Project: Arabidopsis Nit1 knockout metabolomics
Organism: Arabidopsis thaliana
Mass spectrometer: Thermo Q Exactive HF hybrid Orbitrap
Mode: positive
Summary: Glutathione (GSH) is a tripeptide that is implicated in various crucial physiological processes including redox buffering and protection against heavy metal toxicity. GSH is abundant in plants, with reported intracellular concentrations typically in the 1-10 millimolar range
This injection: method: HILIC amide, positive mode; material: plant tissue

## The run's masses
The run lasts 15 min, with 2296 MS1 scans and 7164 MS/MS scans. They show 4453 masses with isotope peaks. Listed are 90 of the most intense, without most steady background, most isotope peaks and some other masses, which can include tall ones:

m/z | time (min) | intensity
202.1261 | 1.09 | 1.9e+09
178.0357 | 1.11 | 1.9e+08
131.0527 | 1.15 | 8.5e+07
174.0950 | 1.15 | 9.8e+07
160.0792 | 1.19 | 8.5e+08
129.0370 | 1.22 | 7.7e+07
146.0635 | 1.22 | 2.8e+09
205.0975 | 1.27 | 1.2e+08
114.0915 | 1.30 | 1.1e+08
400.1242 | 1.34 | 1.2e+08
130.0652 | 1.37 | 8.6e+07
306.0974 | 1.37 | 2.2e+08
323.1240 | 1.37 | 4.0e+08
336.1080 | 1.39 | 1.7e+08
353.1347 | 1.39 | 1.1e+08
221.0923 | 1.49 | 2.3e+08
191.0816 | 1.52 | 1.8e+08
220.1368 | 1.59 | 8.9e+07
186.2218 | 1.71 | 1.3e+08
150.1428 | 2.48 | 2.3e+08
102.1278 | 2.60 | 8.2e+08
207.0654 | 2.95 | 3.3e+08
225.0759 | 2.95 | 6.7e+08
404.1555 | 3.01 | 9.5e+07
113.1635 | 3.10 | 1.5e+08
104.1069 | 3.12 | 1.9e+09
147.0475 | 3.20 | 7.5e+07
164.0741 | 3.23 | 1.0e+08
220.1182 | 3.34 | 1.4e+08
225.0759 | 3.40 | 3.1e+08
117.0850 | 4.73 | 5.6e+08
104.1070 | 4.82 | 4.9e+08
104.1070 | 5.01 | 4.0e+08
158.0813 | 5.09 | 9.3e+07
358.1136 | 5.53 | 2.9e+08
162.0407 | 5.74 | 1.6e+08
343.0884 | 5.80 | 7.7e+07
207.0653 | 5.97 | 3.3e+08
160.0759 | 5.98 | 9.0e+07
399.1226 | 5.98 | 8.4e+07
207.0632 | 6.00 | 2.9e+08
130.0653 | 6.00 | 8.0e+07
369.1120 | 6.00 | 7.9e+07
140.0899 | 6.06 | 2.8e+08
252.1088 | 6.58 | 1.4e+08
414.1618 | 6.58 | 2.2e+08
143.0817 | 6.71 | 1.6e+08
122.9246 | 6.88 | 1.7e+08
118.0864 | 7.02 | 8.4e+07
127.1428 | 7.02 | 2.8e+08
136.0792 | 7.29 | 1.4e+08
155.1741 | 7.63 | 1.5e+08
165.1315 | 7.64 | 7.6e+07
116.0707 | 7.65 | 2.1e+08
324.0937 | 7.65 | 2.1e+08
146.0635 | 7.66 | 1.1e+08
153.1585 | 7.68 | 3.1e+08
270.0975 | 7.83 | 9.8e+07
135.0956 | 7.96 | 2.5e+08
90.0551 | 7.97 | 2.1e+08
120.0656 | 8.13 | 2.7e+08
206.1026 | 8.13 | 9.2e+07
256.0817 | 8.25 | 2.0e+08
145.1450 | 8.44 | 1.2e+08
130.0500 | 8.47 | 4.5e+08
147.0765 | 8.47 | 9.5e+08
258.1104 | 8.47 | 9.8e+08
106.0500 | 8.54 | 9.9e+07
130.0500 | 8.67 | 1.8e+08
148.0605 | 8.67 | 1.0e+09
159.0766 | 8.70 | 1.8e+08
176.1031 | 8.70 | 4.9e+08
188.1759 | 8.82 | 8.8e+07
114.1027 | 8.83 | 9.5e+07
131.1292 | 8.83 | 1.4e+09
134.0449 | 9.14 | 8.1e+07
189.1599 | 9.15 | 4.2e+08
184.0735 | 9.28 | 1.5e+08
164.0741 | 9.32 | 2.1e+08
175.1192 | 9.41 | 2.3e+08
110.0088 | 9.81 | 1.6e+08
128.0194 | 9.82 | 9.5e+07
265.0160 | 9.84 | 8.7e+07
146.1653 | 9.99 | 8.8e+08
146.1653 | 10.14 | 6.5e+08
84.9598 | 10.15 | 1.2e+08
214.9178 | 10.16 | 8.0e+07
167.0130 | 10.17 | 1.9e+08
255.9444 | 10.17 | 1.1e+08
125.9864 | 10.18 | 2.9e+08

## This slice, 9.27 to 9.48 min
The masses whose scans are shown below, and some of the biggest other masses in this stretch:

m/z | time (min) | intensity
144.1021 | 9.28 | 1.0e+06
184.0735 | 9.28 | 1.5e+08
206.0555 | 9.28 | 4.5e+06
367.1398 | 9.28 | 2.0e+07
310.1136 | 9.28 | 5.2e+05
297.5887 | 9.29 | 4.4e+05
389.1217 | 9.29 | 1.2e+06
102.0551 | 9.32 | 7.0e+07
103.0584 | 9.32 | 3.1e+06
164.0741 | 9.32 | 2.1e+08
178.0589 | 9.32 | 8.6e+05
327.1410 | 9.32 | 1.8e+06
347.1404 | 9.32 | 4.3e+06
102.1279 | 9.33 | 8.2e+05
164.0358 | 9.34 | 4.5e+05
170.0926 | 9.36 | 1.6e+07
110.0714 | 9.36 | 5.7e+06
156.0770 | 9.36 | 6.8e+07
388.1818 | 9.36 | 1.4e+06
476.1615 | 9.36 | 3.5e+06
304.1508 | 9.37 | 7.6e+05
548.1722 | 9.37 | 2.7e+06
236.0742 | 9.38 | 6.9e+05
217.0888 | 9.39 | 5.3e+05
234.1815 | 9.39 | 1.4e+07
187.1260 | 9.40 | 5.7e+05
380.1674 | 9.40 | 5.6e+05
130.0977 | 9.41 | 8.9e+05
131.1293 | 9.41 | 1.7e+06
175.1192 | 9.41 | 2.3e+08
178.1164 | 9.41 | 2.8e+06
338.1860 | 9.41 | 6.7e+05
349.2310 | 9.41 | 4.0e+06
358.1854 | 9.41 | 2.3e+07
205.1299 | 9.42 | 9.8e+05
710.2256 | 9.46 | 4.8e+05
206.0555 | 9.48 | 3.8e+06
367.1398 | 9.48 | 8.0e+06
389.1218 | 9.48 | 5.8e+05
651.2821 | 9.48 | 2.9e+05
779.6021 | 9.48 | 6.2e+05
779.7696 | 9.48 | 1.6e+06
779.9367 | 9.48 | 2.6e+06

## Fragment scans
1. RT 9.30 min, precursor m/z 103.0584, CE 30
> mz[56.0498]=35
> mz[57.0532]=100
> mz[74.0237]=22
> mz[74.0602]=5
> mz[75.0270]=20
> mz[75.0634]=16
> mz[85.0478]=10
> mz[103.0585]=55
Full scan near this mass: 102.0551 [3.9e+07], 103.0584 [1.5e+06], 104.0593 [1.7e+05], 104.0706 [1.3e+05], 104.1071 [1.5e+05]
The ion is C4H8NO2+. What was isolated is the M+1 isotope of that ion.

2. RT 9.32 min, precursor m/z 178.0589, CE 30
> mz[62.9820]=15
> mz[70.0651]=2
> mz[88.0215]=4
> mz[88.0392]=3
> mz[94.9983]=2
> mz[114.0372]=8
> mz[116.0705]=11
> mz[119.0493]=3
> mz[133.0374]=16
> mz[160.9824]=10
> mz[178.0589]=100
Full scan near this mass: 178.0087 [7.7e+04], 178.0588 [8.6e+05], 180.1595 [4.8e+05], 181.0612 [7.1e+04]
The ion is C6H9N3NaO2+. This scan alone may not settle the call.

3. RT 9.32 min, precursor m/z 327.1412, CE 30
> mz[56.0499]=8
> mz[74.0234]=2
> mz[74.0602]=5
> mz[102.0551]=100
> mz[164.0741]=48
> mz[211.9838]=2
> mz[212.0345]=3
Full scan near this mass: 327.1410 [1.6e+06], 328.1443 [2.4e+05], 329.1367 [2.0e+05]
Ion formula probably C12H27N2O4S2+.
Peak assignments: 164.0741 C6H14NO2S+ (loss of C6H13NO2S); 102.0551 C4H8NO2+; 74.0602 C3H8NO+; 56.0499 C3H6N+

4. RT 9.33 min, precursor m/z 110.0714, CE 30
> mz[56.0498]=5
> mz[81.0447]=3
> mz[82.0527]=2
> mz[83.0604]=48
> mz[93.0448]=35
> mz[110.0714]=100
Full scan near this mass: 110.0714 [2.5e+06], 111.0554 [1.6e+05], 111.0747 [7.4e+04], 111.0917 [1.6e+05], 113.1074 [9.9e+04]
The ion is C5H8N3+. Possibly formed in the source.
Peak assignments: 110.0714 C5H8N3+ (precursor); 93.0448 C5H5N2+ (loss of NH3); 83.0604 C4H7N2+ (loss of HCN); 81.0447 C4H5N2+ (loss of CH3N); 56.0498 C3H6N+ (loss of C2H2N2)

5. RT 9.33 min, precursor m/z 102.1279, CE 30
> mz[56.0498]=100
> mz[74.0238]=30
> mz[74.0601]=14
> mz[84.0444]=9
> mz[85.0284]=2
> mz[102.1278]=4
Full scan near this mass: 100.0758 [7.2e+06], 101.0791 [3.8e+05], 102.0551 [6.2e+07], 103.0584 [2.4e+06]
The ion is C6H16N+. The spectrum may be mixed.

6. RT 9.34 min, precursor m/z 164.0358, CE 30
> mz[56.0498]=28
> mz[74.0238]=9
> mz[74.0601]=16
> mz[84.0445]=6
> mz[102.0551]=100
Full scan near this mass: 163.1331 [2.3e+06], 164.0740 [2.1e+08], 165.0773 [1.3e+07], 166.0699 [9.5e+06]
By mass alone: 102.0551 C4H8NO2+, 84.0445 C4H6NO+, 74.0601 C3H8NO+, 74.0238 C2H4NO2+. No confident formula. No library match. The spectrum may be mixed.

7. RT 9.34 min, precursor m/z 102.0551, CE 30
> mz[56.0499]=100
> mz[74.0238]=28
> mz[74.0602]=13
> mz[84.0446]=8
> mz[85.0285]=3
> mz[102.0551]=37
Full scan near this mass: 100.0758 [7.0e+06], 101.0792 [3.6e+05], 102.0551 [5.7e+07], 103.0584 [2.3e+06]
The ion is C4H8NO2+.
Peak assignments: 102.0551 C4H8NO2+ (precursor); 84.0446 C4H6NO+ (loss of H2O); 74.0602 C3H8NO+ (loss of CO); 74.0238 C2H4NO2+ (loss of C2H4); 56.0499 C3H6N+ (loss of CH2O2)

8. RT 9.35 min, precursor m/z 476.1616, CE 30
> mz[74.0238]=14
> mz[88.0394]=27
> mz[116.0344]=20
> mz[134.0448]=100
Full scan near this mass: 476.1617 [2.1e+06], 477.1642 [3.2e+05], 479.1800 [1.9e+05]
By mass alone: 116.0344 C4H6NO3+, 88.0394 C3H6NO2+, 74.0238 C2H4NO2+. No confident formula. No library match.

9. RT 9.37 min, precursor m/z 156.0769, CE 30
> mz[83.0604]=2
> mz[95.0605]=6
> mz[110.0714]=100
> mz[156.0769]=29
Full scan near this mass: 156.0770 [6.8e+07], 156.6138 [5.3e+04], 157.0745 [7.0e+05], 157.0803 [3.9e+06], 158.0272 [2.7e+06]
Best structure, with high confidence: histidine, NC(Cc1c[nH]cn1)C(=O)O (C6H9N3O2, [M+H]+).
Peak assignments: 156.0769 C6H10N3O2+ (precursor); 110.0714 C5H8N3+ histidine immonium; 95.0605 C5H7N2+ (loss of CH3NO2)
Possible structures for C6H9N3O2 [M+H]+ (probability): histidine, NC(Cc1c[nH]cn1)C(=O)O, p=0.95; something else, p=0.05

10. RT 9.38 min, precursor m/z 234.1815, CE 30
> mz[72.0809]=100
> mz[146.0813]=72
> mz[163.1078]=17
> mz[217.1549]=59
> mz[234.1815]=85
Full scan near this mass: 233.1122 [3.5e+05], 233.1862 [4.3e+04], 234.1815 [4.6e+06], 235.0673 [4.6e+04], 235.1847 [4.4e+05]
Likely formula C10H23N3O3 ([M+H]+, ion C10H24N3O3+).
Peak assignments: 234.1815 C10H24N3O3+ (precursor); 217.1549 C10H21N2O3+ (loss of NH3); 163.1078 C6H15N2O3+ (loss of C4H9N); 146.0813 C6H12NO3+ (loss of C4H12N2); 72.0809 C4H10N+ (loss of C6H14N2O3)
Possible structures for C10H23N3O3 [M+H]+ (probability): NCCCCNCCCNC(=O)C(O)CO (in silico), p=0.17; NCCCNCCCCNC(=O)C(O)CO (in silico), p=0.05; something else, p=0.78

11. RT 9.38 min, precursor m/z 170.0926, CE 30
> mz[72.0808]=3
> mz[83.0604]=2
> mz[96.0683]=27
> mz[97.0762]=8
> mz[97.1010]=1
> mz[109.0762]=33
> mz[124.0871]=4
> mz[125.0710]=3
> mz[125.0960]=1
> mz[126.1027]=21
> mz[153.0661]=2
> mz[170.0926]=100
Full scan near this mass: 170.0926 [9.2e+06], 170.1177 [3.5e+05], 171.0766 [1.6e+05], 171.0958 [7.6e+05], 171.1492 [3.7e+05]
[M+H]+, C7H11N3O2, Cn1cncc1CC(N)C(=O)O, 3-methylhistidine [level 2] The spectrum does not separate it from 1-Methyl-L-histidine (Cn1cnc(CC(N)C(=O)O)c1).
Peak assignments: 170.0926 C7H12N3O2+ (precursor); 153.0661 C7H9N2O2+ (loss of NH3); 126.1027 C6H12N3+ (loss of CO2); 125.0710 C6H9N2O+ (loss of CH3NO); 124.0871 C6H10N3+ (loss of CH2O2); 109.0762 C6H9N2+ (loss of CH3NO2); 97.0762 C5H9N2+ (loss of C2H3NO2); 83.0604 C4H7N2+ (loss of C3H5NO2)

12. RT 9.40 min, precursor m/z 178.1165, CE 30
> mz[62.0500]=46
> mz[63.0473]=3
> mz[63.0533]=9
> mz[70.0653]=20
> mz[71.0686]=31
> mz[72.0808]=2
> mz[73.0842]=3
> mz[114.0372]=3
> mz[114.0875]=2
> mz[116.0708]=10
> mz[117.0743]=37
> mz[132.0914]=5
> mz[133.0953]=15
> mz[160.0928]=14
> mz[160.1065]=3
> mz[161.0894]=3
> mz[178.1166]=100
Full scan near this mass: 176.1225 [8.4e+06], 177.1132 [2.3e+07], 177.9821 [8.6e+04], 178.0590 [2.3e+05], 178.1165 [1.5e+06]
Mass differences fit CH3NO to 133.0953. No confident formula. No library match.

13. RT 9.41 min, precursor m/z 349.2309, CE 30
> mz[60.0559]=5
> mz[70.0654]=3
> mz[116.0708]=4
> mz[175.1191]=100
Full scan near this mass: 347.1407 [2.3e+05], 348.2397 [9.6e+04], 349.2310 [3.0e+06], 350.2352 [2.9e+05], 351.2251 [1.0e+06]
The ion is C12H29N8O4+. Class: Carboxylic acids and derivatives.
Peak assignments: 175.1191 C6H15N4O2+ (loss of C6H14N4O2); 116.0708 C5H10NO2+

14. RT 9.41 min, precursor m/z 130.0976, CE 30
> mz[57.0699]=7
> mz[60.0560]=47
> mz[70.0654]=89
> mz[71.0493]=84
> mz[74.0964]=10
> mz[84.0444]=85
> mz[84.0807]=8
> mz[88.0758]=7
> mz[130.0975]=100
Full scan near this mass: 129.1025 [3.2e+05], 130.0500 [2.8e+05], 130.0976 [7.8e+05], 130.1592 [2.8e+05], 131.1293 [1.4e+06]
The ion is C5H12N3O+. Possibly formed in the source.
Peak assignments: 130.0975 C5H12N3O+ (precursor); 88.0758 C4H10NO+ (loss of CH2N2); 84.0444 C4H6NO+ (loss of CH6N2); 74.0964 C4H12N+ (loss of CN2O); 71.0493 C4H7O+ (loss of CH5N3); 70.0654 C4H8N+ (loss of CH4N2O); 57.0699 C4H9+ (loss of CH3N3O)

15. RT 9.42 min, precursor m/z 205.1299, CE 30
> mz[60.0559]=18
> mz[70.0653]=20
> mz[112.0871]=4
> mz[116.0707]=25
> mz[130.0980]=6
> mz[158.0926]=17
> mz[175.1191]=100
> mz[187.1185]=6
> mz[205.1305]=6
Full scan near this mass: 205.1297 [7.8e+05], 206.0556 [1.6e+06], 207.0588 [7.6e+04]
[M+H]+ of C7H16N4O3; best candidate, uncertain: NC(N)=NCCCC(NCO)C(=O)O.
Peak assignments: 205.1305 C7H17N4O3+ (precursor); 187.1185 C7H15N4O2+ (loss of H2O); 175.1191 C6H15N4O2+ (loss of CH2O); 158.0926 C6H12N3O2+ (loss of CH5NO); 130.0980 C5H12N3O+ (loss of C2H5NO2); 116.0707 C5H10NO2+ (loss of C2H7N3O); 112.0871 C5H10N3+ (loss of C2H7NO3); 70.0653 C4H8N+ (loss of C3H9N3O3)
Possible structures for C7H16N4O3 [M+H]+ (probability): NC(N)=NCCCC(NCO)C(=O)O, p=0.68; NC(=NCO)NCCCC(N)C(=O)O, p=0.06; something else, p=0.26

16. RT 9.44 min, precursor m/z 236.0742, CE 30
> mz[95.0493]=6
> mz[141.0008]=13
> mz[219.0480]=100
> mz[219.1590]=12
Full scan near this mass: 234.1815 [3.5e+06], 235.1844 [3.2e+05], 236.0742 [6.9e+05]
Best structure, with high confidence: Diphenylsulfone, O=S(=O)(c1ccccc1)c1ccccc1 (C12H10O2S, [M+NH4]+). Class: Benzene and substituted derivatives.
Peak assignments: 219.0480 C12H11O2S+ (loss of NH3); 141.0008 C6H5O2S+ (piece *S(=O)(=O)c1ccccc1); 95.0493 C6H7O+ (loss of C6H7NOS)
Possible structures for C12H10O2S [M+NH4]+ (probability): Diphenylsulfone, O=S(=O)(c1ccccc1)c1ccccc1, p=0.95; something else, p=0.05

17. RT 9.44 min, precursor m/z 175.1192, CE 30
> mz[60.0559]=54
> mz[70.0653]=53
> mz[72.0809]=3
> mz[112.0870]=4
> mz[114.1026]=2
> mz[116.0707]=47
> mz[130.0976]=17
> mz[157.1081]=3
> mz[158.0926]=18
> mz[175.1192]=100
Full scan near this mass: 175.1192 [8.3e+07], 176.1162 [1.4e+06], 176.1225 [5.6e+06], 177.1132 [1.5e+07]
[M+H]+, C6H14N4O2, NC(N)=NCCCC(N)C(=O)O, Arginine [level 2].
Peak assignments: 175.1192 C6H15N4O2+ (precursor); 158.0926 C6H12N3O2+ (loss of NH3); 157.1081 C6H13N4O+ (loss of H2O); 130.0976 C5H12N3O+ (loss of CH3NO); 116.0707 C5H10NO2+ (piece *CCCC(N)C(=O)O); 114.1026 C5H12N3+ (loss of CH3NO2); 112.0870 C5H10N3+ (loss of CH5NO2); 72.0809 C4H10N+ (loss of C2H5N3O2); 70.0653 C4H8N+ (loss of C2H7N3O2)

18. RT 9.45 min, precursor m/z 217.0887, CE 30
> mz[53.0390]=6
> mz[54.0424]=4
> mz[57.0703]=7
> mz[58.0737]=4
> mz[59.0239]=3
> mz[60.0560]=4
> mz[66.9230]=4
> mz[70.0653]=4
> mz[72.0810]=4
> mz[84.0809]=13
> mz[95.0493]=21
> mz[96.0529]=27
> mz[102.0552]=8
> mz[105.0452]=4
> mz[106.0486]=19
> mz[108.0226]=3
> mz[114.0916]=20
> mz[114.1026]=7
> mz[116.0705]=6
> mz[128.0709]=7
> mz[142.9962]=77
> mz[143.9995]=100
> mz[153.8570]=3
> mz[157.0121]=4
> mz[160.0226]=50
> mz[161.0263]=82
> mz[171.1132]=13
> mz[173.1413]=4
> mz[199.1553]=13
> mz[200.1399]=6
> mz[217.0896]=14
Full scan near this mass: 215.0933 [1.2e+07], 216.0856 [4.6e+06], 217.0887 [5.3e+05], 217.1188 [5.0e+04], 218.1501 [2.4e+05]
Probably not a sample metabolite as such: magnesium adduct ion, MgC4H16N3O4Na+.

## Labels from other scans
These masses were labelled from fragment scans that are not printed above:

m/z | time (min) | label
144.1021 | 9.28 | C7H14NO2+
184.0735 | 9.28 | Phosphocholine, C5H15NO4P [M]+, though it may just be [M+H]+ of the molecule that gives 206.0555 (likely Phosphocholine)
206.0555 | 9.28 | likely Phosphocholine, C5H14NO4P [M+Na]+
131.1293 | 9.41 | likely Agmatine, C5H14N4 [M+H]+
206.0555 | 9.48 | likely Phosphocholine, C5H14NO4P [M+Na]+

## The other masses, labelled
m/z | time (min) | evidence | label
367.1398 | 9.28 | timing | probably [2M+H]+ of the molecule that gives 206.0555 (likely Phosphocholine)
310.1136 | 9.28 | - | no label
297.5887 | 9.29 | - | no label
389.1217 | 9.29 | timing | probably [2M+Na]+ of the molecule that gives 206.0555 (likely Phosphocholine)
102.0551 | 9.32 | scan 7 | C4H8NO2+
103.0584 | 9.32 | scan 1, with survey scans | probably an isotope peak of 102.0551
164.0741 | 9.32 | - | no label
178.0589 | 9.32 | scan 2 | probably C6H9N3NaO2+
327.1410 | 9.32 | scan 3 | tentatively C12H27N2O4S2+
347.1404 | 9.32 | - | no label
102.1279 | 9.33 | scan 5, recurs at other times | probably C6H16N+ (the spectrum may be mixed) (perhaps background, or a peak's tail)
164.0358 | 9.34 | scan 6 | no label
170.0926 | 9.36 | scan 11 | putatively 3-methylhistidine or an isomer, C7H11N3O2 [M+H]+
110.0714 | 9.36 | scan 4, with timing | C5H8N3+, probably an in-source fragment of the molecule that gives 156.0770 (histidine)
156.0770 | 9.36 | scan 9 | histidine, C6H9N3O2 [M+H]+
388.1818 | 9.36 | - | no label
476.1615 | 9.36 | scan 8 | no label
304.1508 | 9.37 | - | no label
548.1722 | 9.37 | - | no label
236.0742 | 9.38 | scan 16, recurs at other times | Diphenylsulfone, C12H10O2S [M+NH4]+, usually a lab contaminant (perhaps background, or a peak's tail)
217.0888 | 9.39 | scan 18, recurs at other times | probably a magnesium adduct ion (perhaps background, or a peak's tail)
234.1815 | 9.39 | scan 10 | probably C10H23N3O3 [M+H]+
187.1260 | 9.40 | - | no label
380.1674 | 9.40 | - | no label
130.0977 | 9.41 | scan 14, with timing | C5H12N3O+, probably an in-source fragment of the molecule that gives 175.1192 (putatively Arginine)
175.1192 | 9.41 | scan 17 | putatively Arginine, C6H14N4O2 [M+H]+
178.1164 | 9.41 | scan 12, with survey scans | probably an isotope peak of 175.1192
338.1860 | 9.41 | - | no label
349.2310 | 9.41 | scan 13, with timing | probably [2M+H]+ of the molecule that gives 175.1192 (putatively Arginine)
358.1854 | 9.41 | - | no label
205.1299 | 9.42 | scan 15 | tentatively NC(N)=NCCCC(NCO)C(=O)O, C7H16N4O3 [M+H]+
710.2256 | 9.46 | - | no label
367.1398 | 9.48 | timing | probably [2M+H]+ of the molecule that gives 206.0555 (likely Phosphocholine)
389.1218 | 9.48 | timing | probably [2M+Na]+ of the molecule that gives 206.0555 (likely Phosphocholine)
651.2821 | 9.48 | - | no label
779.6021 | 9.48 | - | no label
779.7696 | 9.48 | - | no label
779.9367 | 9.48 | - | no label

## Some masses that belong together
- At 9.28 min, 3 masses probably come from one molecule, likely Phosphocholine (C5H14NO4P): 206.0555 [M+Na]+, 367.1398 [2M+H]+ and 389.1217 [2M+Na]+.
- At 9.36 min, 2 masses probably come from one molecule, histidine (C6H9N3O2): 156.0770 [M+H]+ and 110.0714 fragment.
- At 9.41 min, 3 masses probably come from one molecule, putatively Arginine (C6H14N4O2): 175.1192 [M+H]+, 349.2310 [2M+H]+ and 130.0977 fragment.
- At 9.48 min, 3 masses probably come from one molecule, likely Phosphocholine (C5H14NO4P): 206.0555 [M+Na]+, 367.1398 [2M+H]+ and 389.1218 [2M+Na]+.